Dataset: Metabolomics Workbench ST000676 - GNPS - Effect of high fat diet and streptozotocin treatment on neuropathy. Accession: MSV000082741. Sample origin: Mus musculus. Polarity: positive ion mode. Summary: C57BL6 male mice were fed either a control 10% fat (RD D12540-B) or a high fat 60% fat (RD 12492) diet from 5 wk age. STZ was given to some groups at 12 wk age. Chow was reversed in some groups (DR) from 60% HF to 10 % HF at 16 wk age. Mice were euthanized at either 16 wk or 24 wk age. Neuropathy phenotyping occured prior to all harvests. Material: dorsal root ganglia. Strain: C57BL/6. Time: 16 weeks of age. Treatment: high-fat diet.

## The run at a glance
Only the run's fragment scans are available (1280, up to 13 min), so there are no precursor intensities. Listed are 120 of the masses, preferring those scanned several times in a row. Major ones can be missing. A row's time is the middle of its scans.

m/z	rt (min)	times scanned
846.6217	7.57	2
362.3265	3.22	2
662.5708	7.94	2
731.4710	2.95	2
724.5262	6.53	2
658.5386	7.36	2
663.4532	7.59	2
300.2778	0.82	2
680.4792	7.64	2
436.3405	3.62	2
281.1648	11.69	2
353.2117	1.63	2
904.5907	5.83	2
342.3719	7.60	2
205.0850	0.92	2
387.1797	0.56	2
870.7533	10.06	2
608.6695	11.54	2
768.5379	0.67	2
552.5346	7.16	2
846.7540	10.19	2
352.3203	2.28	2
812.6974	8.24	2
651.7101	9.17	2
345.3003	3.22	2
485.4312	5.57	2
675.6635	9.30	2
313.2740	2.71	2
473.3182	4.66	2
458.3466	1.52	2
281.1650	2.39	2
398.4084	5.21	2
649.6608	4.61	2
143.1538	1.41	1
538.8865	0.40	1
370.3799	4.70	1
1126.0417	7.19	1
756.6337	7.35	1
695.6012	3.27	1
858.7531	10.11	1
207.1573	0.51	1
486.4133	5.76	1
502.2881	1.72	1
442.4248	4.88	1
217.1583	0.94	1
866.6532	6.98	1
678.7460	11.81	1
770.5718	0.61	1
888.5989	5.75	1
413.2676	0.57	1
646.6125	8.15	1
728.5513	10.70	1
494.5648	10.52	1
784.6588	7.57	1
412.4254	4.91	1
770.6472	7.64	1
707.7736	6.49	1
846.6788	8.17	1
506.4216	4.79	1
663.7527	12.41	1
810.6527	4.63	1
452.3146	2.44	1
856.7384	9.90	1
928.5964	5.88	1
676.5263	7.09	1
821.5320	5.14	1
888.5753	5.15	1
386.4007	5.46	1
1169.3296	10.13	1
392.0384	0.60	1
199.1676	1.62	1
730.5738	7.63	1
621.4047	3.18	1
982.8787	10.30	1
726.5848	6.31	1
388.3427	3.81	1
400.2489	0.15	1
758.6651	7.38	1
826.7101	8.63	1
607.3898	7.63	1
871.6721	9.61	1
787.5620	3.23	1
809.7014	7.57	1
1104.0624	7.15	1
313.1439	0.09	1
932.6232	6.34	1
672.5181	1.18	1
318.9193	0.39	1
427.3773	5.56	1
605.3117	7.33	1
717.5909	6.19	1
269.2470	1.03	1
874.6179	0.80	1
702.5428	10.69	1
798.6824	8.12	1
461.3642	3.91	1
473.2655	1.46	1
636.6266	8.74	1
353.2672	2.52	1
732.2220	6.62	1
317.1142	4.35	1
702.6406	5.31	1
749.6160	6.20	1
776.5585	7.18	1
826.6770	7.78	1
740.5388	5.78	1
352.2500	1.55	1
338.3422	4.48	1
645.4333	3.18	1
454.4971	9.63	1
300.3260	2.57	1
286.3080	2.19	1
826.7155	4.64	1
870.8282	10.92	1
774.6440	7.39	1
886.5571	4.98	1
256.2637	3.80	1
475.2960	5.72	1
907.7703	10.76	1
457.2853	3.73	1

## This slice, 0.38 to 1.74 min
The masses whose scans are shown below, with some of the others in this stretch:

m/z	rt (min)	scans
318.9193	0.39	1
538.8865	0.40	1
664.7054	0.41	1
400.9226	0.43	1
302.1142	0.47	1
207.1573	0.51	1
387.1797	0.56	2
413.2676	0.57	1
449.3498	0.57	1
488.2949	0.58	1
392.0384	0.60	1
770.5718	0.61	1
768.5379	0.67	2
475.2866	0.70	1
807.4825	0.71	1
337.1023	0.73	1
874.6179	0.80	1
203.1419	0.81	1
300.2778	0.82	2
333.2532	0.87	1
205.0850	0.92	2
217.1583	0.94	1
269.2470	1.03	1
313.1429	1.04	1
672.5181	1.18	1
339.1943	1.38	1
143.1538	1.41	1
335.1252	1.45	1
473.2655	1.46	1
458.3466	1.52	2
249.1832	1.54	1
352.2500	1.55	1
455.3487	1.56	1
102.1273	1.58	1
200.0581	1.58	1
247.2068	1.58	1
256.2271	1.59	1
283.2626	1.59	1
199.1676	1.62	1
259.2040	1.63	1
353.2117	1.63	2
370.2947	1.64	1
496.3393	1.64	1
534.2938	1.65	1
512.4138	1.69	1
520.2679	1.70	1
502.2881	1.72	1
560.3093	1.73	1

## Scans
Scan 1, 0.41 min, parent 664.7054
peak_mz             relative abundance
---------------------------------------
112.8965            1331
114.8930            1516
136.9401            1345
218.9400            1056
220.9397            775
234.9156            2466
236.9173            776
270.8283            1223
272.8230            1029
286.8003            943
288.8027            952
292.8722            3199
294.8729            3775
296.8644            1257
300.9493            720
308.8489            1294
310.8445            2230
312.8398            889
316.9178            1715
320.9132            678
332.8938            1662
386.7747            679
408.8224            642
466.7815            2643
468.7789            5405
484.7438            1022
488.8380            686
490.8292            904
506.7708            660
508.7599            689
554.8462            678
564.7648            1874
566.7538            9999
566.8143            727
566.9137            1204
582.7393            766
Reads as inorganic or metal-containing ion.

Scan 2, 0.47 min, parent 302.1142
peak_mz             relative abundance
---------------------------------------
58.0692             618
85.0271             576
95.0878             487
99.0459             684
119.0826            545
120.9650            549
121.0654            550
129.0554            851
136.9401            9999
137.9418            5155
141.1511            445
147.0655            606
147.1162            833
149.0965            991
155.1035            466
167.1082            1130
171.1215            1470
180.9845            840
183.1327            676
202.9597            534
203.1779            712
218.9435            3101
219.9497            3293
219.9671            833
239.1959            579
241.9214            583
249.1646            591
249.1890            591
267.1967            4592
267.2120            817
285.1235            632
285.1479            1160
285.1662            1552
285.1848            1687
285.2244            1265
Fragments with one fitting formula: 149.0965 C10H13O+, 147.1162 C11H15+, 129.0554 C6H9O3+, 121.0654 C8H9O+. No formula scored well. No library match.

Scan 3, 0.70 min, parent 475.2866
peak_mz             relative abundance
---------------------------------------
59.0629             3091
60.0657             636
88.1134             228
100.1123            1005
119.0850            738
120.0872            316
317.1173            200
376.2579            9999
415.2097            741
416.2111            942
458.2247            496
Fragments with one fitting formula: 119.0850 C9H11+, 100.1123 C6H14N+. No formula scored well. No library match.

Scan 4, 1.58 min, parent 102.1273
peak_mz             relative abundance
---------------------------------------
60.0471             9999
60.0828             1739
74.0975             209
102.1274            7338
Ion formula probably C6H16N+.

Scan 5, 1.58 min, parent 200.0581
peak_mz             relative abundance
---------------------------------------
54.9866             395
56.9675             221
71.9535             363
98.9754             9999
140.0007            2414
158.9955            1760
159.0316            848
Reads as calcium adduct ion (CaC7H14NO3+).

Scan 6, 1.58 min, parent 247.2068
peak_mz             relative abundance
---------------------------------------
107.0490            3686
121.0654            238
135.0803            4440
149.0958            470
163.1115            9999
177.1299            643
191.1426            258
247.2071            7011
Ranked ion formulas (unconfirmed): C17H27O+ 0.48. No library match.

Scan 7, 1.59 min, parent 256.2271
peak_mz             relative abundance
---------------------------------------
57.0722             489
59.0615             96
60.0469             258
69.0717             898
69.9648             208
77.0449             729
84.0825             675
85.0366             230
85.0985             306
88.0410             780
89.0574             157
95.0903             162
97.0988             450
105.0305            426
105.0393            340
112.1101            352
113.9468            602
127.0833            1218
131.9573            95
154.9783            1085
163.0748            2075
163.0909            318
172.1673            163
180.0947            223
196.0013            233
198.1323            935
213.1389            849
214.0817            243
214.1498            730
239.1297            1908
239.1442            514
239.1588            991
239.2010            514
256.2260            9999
Ion formula probably C15H30NO2+.

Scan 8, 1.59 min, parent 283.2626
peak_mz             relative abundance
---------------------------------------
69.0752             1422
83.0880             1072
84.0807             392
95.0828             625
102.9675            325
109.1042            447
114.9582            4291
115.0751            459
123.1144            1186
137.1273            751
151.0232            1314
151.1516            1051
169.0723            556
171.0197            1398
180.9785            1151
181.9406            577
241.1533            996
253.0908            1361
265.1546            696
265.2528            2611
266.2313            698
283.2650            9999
Precursor loses H2O to 265.2528. No formula scored well. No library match.

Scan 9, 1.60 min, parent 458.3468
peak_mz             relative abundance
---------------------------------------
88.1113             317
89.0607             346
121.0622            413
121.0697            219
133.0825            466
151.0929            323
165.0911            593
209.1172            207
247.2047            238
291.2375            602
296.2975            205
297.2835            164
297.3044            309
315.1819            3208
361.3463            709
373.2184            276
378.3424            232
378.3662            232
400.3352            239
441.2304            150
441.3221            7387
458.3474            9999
C25H48NO6+; most likely C25H44O6 as [M+NH4]+. No structure assigned. This scan alone may not settle the call.
Candidates for C25H44O6 [M+NH4]+, with the chance of each:
CCCCCCCCCc1ccc(OCCOCCOCCOCCOCCO)cc1: 0.16
CCCCCCC(C)(C)c1ccc(OCCOCCOCCOCCOCCO)cc1: 0.05
something else: 0.79
Peak formulas, by exact mass:
458.3474 precursor
441.3221 C25H45O6+ (NH3 lost)
165.0911 C10H13O2+

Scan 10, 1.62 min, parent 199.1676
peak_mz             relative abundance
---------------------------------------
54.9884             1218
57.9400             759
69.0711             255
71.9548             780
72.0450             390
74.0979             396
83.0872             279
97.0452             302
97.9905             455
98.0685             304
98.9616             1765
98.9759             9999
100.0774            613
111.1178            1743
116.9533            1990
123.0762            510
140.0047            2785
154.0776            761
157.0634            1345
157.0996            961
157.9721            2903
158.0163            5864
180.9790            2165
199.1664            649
Ion formula probably C12H23O2+. This spectrum alone may not be enough to confirm it. Much of the strong signal is not assigned to this ion.

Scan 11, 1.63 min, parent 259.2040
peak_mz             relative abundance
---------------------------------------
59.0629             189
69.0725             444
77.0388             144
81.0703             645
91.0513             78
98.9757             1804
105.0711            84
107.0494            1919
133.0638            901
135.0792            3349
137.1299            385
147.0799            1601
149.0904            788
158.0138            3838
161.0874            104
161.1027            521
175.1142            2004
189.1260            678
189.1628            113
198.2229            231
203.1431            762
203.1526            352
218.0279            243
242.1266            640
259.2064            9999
Ion formula probably C18H27O+. This scan alone may not settle the call.

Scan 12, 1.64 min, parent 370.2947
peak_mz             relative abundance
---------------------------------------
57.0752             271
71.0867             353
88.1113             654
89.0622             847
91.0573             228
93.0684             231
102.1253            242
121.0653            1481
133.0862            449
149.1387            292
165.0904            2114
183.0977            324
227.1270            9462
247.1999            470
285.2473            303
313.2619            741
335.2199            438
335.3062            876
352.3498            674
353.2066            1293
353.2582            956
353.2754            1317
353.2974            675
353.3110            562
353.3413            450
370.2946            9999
C21H40NO4+; most likely C21H36O4 as [M+NH4]+. No structure assigned. This scan alone may not settle the call.
Candidates for C21H36O4 [M+NH4]+, with the chance of each:
CCCCCCC(C)(C)c1ccc(OCCOCCOCCO)cc1: 0.34
something else: 0.66
Peak formulas, by exact mass:
370.2946 precursor
227.1270 C12H19O4+
165.0904 C10H13O2+
121.0653 C8H9O+

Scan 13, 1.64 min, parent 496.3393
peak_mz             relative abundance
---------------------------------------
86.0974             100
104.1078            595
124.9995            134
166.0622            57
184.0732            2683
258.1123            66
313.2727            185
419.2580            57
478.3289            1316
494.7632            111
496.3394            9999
LPC 16:0, C24H50NO7P, [M+H]+; lysophosphatidylcholine by its class-specific fragments.
Peak formulas, by exact mass:
496.3394 precursor
478.3289 C24H49NO6P+ (H2O lost)
313.2727 C19H37O3+
184.0732 C5H15NO4P+
124.9995 C2H6O4P+
104.1078 C5H14NO+

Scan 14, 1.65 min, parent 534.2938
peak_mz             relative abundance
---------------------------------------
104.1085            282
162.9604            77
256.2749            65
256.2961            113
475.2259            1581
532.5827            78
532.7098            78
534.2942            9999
Appears at about the same time as scan 13, and together they fit one molecule, C24H50NO7P, as [M+H]+ there and [M+K]+ here. So this ion is probably C24H50KNO7P+.

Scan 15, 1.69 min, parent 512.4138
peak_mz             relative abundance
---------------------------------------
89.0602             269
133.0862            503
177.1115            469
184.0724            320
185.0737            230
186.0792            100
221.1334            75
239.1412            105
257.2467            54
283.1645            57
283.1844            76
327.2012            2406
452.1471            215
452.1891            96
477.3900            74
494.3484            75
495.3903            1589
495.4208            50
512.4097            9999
Fragments with one fitting formula: 133.0862 C6H13O3+, 89.0602 C4H9O2+. No formula scored well. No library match.

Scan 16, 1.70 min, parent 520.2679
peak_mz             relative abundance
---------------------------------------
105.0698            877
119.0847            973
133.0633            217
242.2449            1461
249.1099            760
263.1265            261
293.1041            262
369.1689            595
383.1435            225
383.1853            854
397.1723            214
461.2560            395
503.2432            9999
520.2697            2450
Ion formula probably C31H38NO6+.
Peak formulas, by exact mass:
520.2697 precursor
503.2432 C31H35O6+ (NH3 lost)
383.1853 C23H27O5+
369.1689 C22H25O5+
119.0847 C9H11+
105.0698 C8H9+

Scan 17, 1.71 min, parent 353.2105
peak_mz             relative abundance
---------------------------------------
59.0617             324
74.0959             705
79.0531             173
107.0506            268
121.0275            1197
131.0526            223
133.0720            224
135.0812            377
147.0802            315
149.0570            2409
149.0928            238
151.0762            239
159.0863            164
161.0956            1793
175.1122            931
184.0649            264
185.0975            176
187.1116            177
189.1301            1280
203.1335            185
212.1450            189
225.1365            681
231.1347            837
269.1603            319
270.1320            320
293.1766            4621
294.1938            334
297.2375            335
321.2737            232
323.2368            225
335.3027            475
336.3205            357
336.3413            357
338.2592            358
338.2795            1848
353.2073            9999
Fragments with one fitting formula: 135.0812 C9H11O+, 74.0959 C4H12N+. No formula scored well. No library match.

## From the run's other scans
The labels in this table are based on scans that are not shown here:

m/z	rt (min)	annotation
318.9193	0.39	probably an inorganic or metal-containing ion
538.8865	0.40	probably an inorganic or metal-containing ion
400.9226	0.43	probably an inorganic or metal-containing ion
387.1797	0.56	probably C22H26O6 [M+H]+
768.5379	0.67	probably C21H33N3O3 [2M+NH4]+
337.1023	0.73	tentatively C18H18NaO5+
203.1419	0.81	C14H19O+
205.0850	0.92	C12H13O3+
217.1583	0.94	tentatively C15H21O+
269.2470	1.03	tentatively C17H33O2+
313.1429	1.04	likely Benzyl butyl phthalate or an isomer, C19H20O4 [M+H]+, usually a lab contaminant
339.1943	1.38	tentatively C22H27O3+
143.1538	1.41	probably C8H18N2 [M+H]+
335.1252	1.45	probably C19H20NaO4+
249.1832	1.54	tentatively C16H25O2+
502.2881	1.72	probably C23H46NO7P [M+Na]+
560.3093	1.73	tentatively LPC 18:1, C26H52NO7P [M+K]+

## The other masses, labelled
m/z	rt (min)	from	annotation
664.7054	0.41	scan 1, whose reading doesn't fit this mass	unlabelled
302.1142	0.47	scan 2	unlabelled
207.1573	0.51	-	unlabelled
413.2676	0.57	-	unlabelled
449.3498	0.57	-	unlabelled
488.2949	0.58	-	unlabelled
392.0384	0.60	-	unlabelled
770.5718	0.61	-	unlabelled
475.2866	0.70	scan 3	unlabelled
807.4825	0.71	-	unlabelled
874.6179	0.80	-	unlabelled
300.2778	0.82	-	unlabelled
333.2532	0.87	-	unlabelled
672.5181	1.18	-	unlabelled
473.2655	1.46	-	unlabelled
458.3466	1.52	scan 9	probably C25H44O6 [M+NH4]+
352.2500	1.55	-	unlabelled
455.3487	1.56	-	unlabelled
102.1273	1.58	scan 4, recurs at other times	tentatively C6H16N+ (perhaps background, or a peak's tail)
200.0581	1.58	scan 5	probably a calcium adduct ion
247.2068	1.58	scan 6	unlabelled
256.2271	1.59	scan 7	tentatively C15H30NO2+
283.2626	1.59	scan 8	unlabelled
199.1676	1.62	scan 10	tentatively C12H23O2+ (the spectrum may be mixed)
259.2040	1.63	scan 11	tentatively C18H27O+
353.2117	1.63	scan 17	unlabelled
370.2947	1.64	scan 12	probably C21H36O4 [M+NH4]+
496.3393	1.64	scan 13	LPC 16:0, C24H50NO7P [M+H]+
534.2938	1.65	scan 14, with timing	probably [M+K]+ of the molecule that gives 496.3393 (LPC 16:0)
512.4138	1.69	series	probably a PEG-type polymer or detergent, in a series with steps of C2H4O
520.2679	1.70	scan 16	tentatively C31H38NO6+

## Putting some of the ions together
- At 1.64 min, 2 masses probably come from one molecule, LPC 16:0 (C24H50NO7P): 496.3393 [M+H]+ and 534.2938 [M+K]+.